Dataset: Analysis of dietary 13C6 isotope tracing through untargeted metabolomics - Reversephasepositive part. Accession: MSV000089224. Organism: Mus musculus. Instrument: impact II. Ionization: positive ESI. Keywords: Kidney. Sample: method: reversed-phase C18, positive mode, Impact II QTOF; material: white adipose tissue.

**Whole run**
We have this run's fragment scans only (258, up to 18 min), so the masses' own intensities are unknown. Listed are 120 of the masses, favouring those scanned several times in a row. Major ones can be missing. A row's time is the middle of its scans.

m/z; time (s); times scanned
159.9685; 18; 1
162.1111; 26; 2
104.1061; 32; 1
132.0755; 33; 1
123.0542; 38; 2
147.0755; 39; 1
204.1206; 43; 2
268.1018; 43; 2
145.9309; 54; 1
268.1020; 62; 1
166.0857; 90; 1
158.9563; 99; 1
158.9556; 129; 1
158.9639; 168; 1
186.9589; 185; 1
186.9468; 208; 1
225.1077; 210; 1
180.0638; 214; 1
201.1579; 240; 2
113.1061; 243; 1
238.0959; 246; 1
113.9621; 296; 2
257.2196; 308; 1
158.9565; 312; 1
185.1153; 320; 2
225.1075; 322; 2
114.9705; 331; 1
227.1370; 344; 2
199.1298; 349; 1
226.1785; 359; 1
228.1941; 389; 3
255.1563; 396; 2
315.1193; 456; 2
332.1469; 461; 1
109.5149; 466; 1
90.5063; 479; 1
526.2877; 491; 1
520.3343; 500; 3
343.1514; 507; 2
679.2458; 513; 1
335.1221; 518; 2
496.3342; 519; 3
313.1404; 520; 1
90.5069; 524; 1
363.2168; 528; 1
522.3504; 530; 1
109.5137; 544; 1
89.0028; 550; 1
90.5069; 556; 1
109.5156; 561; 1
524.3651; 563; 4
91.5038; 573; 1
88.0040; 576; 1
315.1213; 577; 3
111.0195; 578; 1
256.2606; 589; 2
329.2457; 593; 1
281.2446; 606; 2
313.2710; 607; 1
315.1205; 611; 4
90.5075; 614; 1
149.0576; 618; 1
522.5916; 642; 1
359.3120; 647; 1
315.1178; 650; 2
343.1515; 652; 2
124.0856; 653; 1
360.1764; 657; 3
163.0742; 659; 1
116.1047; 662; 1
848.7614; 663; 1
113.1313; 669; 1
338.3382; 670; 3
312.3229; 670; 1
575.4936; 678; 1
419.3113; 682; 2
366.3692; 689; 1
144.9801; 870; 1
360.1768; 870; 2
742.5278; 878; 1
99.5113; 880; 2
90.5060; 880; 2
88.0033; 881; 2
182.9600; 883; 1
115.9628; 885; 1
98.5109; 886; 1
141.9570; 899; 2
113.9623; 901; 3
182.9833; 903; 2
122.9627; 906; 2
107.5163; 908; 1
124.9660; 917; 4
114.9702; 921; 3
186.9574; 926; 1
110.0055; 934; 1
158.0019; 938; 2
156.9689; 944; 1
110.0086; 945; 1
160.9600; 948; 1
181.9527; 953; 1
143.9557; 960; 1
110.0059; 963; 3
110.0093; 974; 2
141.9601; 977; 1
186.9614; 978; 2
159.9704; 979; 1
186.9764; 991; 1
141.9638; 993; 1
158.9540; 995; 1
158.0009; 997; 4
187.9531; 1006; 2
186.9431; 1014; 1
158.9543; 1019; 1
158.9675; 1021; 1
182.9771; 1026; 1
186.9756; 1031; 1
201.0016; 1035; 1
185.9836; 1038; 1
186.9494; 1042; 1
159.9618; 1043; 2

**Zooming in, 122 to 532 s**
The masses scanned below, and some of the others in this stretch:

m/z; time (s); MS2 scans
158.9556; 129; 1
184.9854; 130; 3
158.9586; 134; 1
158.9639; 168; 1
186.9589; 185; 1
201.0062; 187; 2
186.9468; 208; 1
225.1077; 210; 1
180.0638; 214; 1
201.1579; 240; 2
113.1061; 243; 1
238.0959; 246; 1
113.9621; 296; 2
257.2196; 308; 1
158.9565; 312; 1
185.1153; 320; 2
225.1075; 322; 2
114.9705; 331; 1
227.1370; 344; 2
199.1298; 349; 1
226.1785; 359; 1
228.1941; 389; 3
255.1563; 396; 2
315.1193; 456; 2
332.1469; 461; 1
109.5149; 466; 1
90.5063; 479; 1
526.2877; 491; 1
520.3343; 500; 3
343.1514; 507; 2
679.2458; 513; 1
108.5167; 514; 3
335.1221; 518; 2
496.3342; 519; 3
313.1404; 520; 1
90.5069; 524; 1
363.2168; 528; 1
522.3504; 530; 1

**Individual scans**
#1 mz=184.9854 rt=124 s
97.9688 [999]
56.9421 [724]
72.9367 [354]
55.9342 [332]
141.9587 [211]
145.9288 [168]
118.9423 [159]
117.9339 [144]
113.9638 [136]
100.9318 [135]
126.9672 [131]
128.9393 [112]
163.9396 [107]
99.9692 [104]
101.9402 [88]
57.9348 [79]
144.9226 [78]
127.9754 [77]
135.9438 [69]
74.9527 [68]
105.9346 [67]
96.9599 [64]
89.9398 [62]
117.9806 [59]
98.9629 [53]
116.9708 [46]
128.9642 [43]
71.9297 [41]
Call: Reads as inorganic or metal-containing ion. (p = 0.80)

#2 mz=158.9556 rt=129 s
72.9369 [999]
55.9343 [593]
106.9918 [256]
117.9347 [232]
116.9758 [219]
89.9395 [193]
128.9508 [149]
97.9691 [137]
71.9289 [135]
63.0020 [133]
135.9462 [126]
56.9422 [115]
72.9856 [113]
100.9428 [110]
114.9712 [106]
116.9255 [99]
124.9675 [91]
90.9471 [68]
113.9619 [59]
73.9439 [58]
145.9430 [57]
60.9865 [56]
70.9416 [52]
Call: Reads as inorganic or metal-containing ion. (p = 0.80)

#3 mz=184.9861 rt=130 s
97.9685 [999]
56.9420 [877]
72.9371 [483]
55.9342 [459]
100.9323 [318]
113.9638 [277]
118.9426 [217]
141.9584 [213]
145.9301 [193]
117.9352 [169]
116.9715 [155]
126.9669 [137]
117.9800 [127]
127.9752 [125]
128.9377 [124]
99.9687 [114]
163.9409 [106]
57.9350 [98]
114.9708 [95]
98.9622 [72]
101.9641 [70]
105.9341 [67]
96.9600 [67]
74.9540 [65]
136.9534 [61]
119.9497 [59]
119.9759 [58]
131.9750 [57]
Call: Reads as inorganic or metal-containing ion. (p = 0.80)

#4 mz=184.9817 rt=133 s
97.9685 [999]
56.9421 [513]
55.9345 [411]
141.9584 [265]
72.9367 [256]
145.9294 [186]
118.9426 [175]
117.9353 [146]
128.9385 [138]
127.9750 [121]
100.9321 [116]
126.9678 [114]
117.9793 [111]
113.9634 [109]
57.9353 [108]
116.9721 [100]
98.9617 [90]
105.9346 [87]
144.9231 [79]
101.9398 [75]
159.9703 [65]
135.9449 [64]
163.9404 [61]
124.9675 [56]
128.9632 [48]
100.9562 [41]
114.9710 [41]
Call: Reads as inorganic or metal-containing ion. (p = 0.80)

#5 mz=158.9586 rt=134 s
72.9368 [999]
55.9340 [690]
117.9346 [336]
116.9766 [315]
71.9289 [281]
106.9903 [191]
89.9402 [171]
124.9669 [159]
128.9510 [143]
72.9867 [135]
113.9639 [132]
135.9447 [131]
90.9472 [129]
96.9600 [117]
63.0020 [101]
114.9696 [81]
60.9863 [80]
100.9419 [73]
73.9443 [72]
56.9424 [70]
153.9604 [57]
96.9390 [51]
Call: Reads as inorganic or metal-containing ion. (p = 0.80)

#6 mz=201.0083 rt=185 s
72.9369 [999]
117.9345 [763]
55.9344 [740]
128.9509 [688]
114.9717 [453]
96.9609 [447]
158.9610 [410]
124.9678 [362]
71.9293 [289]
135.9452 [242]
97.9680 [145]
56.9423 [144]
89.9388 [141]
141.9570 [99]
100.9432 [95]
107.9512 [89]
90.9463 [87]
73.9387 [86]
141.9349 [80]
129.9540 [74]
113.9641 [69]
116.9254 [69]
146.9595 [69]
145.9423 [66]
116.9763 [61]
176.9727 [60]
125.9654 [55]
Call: Reads as inorganic or metal-containing ion. (p = 0.80)

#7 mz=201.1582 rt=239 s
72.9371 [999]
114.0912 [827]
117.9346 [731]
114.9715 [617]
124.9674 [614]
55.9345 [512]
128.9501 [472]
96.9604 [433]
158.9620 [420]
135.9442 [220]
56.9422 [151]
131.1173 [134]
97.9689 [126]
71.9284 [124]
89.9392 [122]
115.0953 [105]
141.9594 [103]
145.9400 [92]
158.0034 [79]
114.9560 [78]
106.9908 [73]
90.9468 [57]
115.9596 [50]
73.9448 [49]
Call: Fragment formulas: 131.1173 C6H15N2O+, 114.0912 C6H12NO+. Ion formula probably C10H21N2O2+. Much of the strong signal is not assigned to this ion.

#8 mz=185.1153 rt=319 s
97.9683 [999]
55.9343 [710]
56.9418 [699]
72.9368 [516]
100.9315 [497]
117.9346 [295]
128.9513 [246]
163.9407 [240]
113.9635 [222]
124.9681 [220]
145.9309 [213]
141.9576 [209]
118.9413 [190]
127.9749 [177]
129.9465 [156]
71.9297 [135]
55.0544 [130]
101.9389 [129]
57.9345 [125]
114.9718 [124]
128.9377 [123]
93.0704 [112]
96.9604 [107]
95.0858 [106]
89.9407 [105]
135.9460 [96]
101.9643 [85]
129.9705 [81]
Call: Ion formula probably C10H17O3+. The call may need more than this one scan. Much of the strong signal is not assigned to this ion.

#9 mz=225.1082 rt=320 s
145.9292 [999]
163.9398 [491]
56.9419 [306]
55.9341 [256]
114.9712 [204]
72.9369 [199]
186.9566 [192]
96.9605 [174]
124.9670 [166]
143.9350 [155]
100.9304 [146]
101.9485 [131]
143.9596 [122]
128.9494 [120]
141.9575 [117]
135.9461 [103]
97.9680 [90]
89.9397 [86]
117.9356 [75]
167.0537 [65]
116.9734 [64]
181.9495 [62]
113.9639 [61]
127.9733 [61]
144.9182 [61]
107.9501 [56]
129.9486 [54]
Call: Ion formula probably C10H18NaO4+. This ion alone may not settle the call. Much of the strong signal is not assigned to this ion.

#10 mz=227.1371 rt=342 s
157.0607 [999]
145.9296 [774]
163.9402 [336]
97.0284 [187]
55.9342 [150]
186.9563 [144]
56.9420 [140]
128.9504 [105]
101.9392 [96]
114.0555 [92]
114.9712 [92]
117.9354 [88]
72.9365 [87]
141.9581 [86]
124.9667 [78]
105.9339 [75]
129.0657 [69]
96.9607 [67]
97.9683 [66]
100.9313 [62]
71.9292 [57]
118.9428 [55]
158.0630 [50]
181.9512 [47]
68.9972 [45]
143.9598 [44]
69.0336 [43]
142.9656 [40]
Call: Assigned product ions: 157.0607 C6H9N2O3+, 114.0555 C5H8NO2+, 97.0284 C5H5O2+. Likely formula C11H18N2O3 ([M+H]+, ion C11H19N2O3+). Much of the strong signal is not assigned to this ion.

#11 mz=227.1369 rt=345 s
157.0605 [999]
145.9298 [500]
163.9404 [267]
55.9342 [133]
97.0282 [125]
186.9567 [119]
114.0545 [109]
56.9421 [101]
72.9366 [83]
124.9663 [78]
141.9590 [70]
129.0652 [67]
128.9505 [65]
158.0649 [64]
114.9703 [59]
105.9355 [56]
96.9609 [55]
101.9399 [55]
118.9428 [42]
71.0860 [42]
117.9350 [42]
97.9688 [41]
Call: Assigned ions: 157.0605 C6H9N2O3+, 129.0652 C5H9N2O2+, 114.0545 C5H8NO2+, 97.0282 C5H5O2+. Likely formula C11H18N2O3 ([M+H]+, ion C11H19N2O3+). (p = 0.97).
Ranked candidates for C11H18N2O3 [M+H]+:
- pentobarbital, CCCC(C)C1(CC)C(=O)NC(=O)NC1=O, p=0.34
- 5-ethyl-5-pentan-3-yl-1,3-diazinane-2,4,6-trione, CCC(CC)C1(CC)C(=O)NC(=O)NC1=O, p=0.20
- Amobarbital, CCC1(CCC(C)C)C(=O)N=C(O)NC1=O, p=0.09
- 5-ethyl-1-pentan-2-yl-1,3-diazinane-2,4,6-trione, CCCC(C)N1C(=O)NC(=O)C(CC)C1=O, p=0.03
- none of these, p=0.34

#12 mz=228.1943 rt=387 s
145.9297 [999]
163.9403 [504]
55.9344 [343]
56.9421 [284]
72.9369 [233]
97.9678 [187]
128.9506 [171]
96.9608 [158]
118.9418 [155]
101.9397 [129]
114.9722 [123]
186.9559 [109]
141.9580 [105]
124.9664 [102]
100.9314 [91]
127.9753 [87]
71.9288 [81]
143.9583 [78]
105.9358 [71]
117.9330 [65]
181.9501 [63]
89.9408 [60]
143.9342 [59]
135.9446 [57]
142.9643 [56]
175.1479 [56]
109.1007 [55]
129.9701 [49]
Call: Reads as inorganic or metal-containing ion. (p = 0.80)

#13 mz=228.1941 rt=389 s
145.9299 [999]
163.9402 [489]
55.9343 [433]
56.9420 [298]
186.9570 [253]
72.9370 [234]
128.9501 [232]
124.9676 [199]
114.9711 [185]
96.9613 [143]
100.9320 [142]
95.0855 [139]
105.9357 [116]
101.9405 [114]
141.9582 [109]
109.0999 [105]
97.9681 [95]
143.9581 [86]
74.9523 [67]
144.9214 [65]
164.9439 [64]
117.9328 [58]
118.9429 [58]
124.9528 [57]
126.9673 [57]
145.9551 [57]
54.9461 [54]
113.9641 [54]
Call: Reads as inorganic or metal-containing ion. (p = 0.80)

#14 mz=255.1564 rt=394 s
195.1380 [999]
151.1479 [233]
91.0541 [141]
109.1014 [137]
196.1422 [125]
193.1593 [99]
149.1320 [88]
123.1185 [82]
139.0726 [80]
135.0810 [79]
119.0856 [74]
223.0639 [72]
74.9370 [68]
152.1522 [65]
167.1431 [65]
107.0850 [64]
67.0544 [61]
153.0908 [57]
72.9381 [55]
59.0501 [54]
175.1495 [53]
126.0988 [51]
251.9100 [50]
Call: Peaks explained: 195.1380 C12H19O2+, 151.1479 C11H19+. Likely formula C14H22O4 ([M+H]+, ion C14H23O4+). (p = 0.86)

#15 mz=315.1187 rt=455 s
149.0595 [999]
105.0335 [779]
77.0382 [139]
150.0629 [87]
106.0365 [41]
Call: [M+H]+ of C18H18O5; probably Diethylene glycol dibenzoate, O=C(OCCOCCOC(=O)c1ccccc1)c1ccccc1 or a near isomer. (p = 0.88).
Ranked candidates for C18H18O5 [M+H]+:
- Diethylene glycol dibenzoate, O=C(OCCOCCOC(=O)c1ccccc1)c1ccccc1, p=0.42
- none of these, p=0.58

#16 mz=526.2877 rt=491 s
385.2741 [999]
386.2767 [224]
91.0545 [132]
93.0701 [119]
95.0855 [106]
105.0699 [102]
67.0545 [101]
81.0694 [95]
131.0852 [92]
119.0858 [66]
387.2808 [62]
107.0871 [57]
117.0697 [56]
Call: Fragments: 385.2741 C25H37O3+, 95.0855 C7H11+, 93.0701 C7H9+, 91.0545 C7H7+. LPE 22:6, C27H44NO7P, [M+H]+; lysophosphatidylethanolamine by its class-specific fragments.

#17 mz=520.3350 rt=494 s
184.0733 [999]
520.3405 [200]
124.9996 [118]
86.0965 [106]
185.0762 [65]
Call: Fragment formulas: 184.0733 C5H15NO4P+, 124.9996 C2H6O4P+, 86.0965 C5H12N+. Probably LPC 18:2, C26H50NO7P, as [M+H]+. (p = 0.84)

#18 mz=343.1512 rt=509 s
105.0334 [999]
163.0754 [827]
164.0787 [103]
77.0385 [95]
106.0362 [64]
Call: Peaks explained: 163.0754 C10H11O2+, 105.0334 C7H5O+. [M+H]+ of C20H22O5; probably Di(propylene glycol) dibenzoate, CC(COCC(C)OC(=O)c1ccccc1)OC(=O)c1ccccc1 or a near isomer. (p = 0.83). Class: Benzene and substituted derivatives.
Ranked candidates for C20H22O5 [M+H]+:
- Di(propylene glycol) dibenzoate, CC(COCC(C)OC(=O)c1ccccc1)OC(=O)c1ccccc1, p=0.30
- 2-(2-benzoyloxypropoxy)propyl benzoate, CC(COC(=O)c1ccccc1)OCC(C)OC(=O)c1ccccc1, p=0.11
- 3-(3-benzoyloxypropoxy)propyl benzoate, O=C(OCCCOCCCOC(=O)c1ccccc1)c1ccccc1, p=0.10
- 2-(1-benzoyloxypropan-2-yloxy)propyl benzoate, CC(COC(=O)c1ccccc1)OC(C)COC(=O)c1ccccc1, p=0.09
- none of these, p=0.40

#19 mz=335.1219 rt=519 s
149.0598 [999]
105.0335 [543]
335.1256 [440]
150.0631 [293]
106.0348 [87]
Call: Likely formula C19H20O4 ([M+Na]+, ion C19H20NaO4+). This ion alone may not settle the call. (p = 0.89)

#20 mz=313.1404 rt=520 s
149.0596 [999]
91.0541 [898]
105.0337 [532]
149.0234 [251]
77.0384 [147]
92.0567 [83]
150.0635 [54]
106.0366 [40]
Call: Elutes with scan 19, and the two masses fit one molecule, C19H20O4, as [M+Na]+ there and [M+H]+ here. The ion is then C19H21O4+.
Ranked candidates for C19H20O4 [M+H]+:
- Neopentyl glycol dibenzoate, CC(C)(COC(=O)c1ccccc1)COC(=O)c1ccccc1, p=0.19
- Benzyl butyl phthalate, CCCCOC(=O)c1ccccc1C(=O)OCc1ccccc1, p=0.09
- none of these, p=0.72

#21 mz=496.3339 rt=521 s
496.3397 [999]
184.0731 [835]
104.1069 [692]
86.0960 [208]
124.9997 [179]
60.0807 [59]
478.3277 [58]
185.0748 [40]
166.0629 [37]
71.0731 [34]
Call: Fragments: 184.0731 C5H15NO4P+, 124.9997 C2H6O4P+, 104.1069 C5H14NO+, 86.0960 C5H12N+. Level 3: LPC 16:0 | C24H50NO7P | [M+H]+.

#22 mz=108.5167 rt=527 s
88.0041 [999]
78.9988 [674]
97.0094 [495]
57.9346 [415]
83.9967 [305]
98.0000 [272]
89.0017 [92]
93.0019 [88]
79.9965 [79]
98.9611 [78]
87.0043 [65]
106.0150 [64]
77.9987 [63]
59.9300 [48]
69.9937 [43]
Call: Reads as inorganic or metal-containing ion. A better scan would help confirm this. (p = 0.74)

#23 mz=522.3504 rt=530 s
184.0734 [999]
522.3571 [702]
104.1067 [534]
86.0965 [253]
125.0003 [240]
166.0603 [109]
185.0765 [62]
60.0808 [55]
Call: Peaks explained: 184.0734 C5H15NO4P+, 104.1067 C5H14NO+. Level 3: LPC 18:1 | C26H52NO7P | [M+H]+.

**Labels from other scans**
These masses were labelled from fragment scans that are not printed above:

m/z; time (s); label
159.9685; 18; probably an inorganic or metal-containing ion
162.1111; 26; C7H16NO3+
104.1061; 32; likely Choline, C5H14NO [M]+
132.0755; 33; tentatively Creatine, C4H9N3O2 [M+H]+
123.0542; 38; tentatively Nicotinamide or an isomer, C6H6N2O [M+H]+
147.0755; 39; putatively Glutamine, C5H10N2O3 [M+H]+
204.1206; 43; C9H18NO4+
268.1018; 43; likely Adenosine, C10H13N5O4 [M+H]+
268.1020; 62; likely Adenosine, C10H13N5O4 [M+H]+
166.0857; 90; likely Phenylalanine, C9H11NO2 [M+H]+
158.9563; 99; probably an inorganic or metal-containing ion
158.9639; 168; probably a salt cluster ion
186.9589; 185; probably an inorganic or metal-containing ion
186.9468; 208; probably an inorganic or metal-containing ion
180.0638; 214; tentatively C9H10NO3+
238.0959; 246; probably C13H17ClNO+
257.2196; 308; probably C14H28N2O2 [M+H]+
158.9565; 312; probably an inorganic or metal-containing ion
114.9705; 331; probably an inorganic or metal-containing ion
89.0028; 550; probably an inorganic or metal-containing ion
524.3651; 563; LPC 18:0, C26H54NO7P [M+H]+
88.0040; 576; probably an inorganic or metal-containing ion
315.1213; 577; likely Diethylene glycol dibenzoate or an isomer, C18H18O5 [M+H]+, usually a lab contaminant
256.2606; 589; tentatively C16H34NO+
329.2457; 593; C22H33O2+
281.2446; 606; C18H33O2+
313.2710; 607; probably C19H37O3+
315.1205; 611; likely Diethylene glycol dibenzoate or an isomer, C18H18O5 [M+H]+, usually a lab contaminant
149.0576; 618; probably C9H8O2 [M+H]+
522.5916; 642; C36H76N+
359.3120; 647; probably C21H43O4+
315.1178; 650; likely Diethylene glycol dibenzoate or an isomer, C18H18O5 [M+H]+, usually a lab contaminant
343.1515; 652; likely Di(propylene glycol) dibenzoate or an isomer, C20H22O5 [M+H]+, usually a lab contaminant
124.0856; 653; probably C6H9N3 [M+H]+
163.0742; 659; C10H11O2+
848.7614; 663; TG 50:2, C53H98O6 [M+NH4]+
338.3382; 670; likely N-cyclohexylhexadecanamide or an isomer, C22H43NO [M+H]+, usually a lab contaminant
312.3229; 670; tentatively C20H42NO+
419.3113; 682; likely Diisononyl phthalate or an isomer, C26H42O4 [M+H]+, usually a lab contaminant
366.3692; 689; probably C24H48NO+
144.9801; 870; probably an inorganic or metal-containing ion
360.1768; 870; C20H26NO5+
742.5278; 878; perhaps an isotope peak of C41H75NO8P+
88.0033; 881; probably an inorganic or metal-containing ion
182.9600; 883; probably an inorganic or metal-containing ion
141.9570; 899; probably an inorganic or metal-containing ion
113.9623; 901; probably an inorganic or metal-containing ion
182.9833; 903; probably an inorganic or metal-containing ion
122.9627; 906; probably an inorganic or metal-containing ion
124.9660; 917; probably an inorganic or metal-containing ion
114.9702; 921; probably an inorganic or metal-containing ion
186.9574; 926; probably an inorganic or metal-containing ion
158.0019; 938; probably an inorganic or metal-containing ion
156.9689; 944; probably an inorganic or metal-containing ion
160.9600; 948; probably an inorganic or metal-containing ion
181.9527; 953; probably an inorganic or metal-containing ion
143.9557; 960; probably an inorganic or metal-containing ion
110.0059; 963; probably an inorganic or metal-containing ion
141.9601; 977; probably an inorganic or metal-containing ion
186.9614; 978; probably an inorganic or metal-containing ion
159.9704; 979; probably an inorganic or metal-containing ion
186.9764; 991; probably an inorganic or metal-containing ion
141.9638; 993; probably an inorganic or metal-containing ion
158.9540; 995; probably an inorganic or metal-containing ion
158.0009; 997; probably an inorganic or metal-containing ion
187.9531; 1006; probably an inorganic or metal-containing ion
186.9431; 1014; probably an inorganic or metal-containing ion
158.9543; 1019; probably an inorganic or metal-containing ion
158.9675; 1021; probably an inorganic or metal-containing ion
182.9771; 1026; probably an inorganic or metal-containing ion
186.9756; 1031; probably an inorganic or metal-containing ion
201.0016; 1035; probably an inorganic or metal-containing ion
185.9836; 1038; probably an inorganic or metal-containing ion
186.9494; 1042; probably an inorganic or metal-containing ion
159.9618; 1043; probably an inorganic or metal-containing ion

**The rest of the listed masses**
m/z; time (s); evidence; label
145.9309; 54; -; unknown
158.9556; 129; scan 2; probably an inorganic or metal-containing ion
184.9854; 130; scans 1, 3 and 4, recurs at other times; probably an inorganic or metal-containing ion (perhaps background, or a peak's tail)
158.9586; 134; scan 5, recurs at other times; probably an inorganic or metal-containing ion (perhaps background, or a peak's tail)
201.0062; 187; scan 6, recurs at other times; probably an inorganic or metal-containing ion (perhaps background, or a peak's tail)
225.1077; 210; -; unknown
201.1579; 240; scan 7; tentatively C10H21N2O2+ (the spectrum may be mixed)
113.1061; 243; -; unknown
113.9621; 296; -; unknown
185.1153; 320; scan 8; tentatively C10H17O3+ (the spectrum may be mixed)
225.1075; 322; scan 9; tentatively C10H18NaO4+ (the spectrum may be mixed)
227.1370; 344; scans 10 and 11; probably C11H18N2O3 [M+H]+ (the spectrum may be mixed)
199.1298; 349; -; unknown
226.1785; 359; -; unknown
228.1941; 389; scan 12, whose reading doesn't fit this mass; unknown
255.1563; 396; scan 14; probably C14H22O4 [M+H]+
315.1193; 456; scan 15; likely Diethylene glycol dibenzoate or an isomer, C18H18O5 [M+H]+, usually a lab contaminant
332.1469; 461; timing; probably [M+NH4]+ of the molecule that gives 315.1193 (likely Diethylene glycol dibenzoate or an isomer), usually a lab contaminant
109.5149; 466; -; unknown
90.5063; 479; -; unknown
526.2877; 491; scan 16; LPE 22:6, C27H44NO7P [M+H]+
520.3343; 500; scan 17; likely LPC 18:2, C26H50NO7P [M+H]+
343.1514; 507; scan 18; likely Di(propylene glycol) dibenzoate or an isomer, C20H22O5 [M+H]+, usually a lab contaminant
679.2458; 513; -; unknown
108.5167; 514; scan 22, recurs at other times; probably an inorganic or metal-containing ion (perhaps background, or a peak's tail)
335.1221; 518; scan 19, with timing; probably [M+Na]+ of the molecule that gives 313.1404 (C19H20O4)
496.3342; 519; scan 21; LPC 16:0, C24H50NO7P [M+H]+
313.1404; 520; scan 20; probably C19H20O4 [M+H]+
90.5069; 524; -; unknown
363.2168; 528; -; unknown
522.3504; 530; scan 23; LPC 18:1, C26H52NO7P [M+H]+
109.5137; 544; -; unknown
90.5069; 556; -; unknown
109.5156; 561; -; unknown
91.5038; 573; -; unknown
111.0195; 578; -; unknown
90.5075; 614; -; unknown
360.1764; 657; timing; probably [M+NH4]+ of the molecule that gives 343.1515 (likely Di(propylene glycol) dibenzoate or an isomer), usually a lab contaminant
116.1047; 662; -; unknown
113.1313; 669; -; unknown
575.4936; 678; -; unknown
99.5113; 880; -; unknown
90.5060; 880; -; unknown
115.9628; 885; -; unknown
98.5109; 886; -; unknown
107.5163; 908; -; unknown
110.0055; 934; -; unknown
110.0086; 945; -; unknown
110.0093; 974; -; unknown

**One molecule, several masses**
- At 456 s, 2 masses probably come from one molecule, likely Diethylene glycol dibenzoate or an isomer (C18H18O5), usually a lab contaminant: 315.1193 [M+H]+ and 332.1469 [M+NH4]+.
- At 520 s, 2 masses probably come from one molecule, C19H20O4: 313.1404 [M+H]+ and 335.1221 [M+Na]+.
- At 652 s, 2 masses probably come from one molecule, likely Di(propylene glycol) dibenzoate or an isomer (C20H22O5), usually a lab contaminant: 343.1515 [M+H]+ and 360.1764 [M+NH4]+.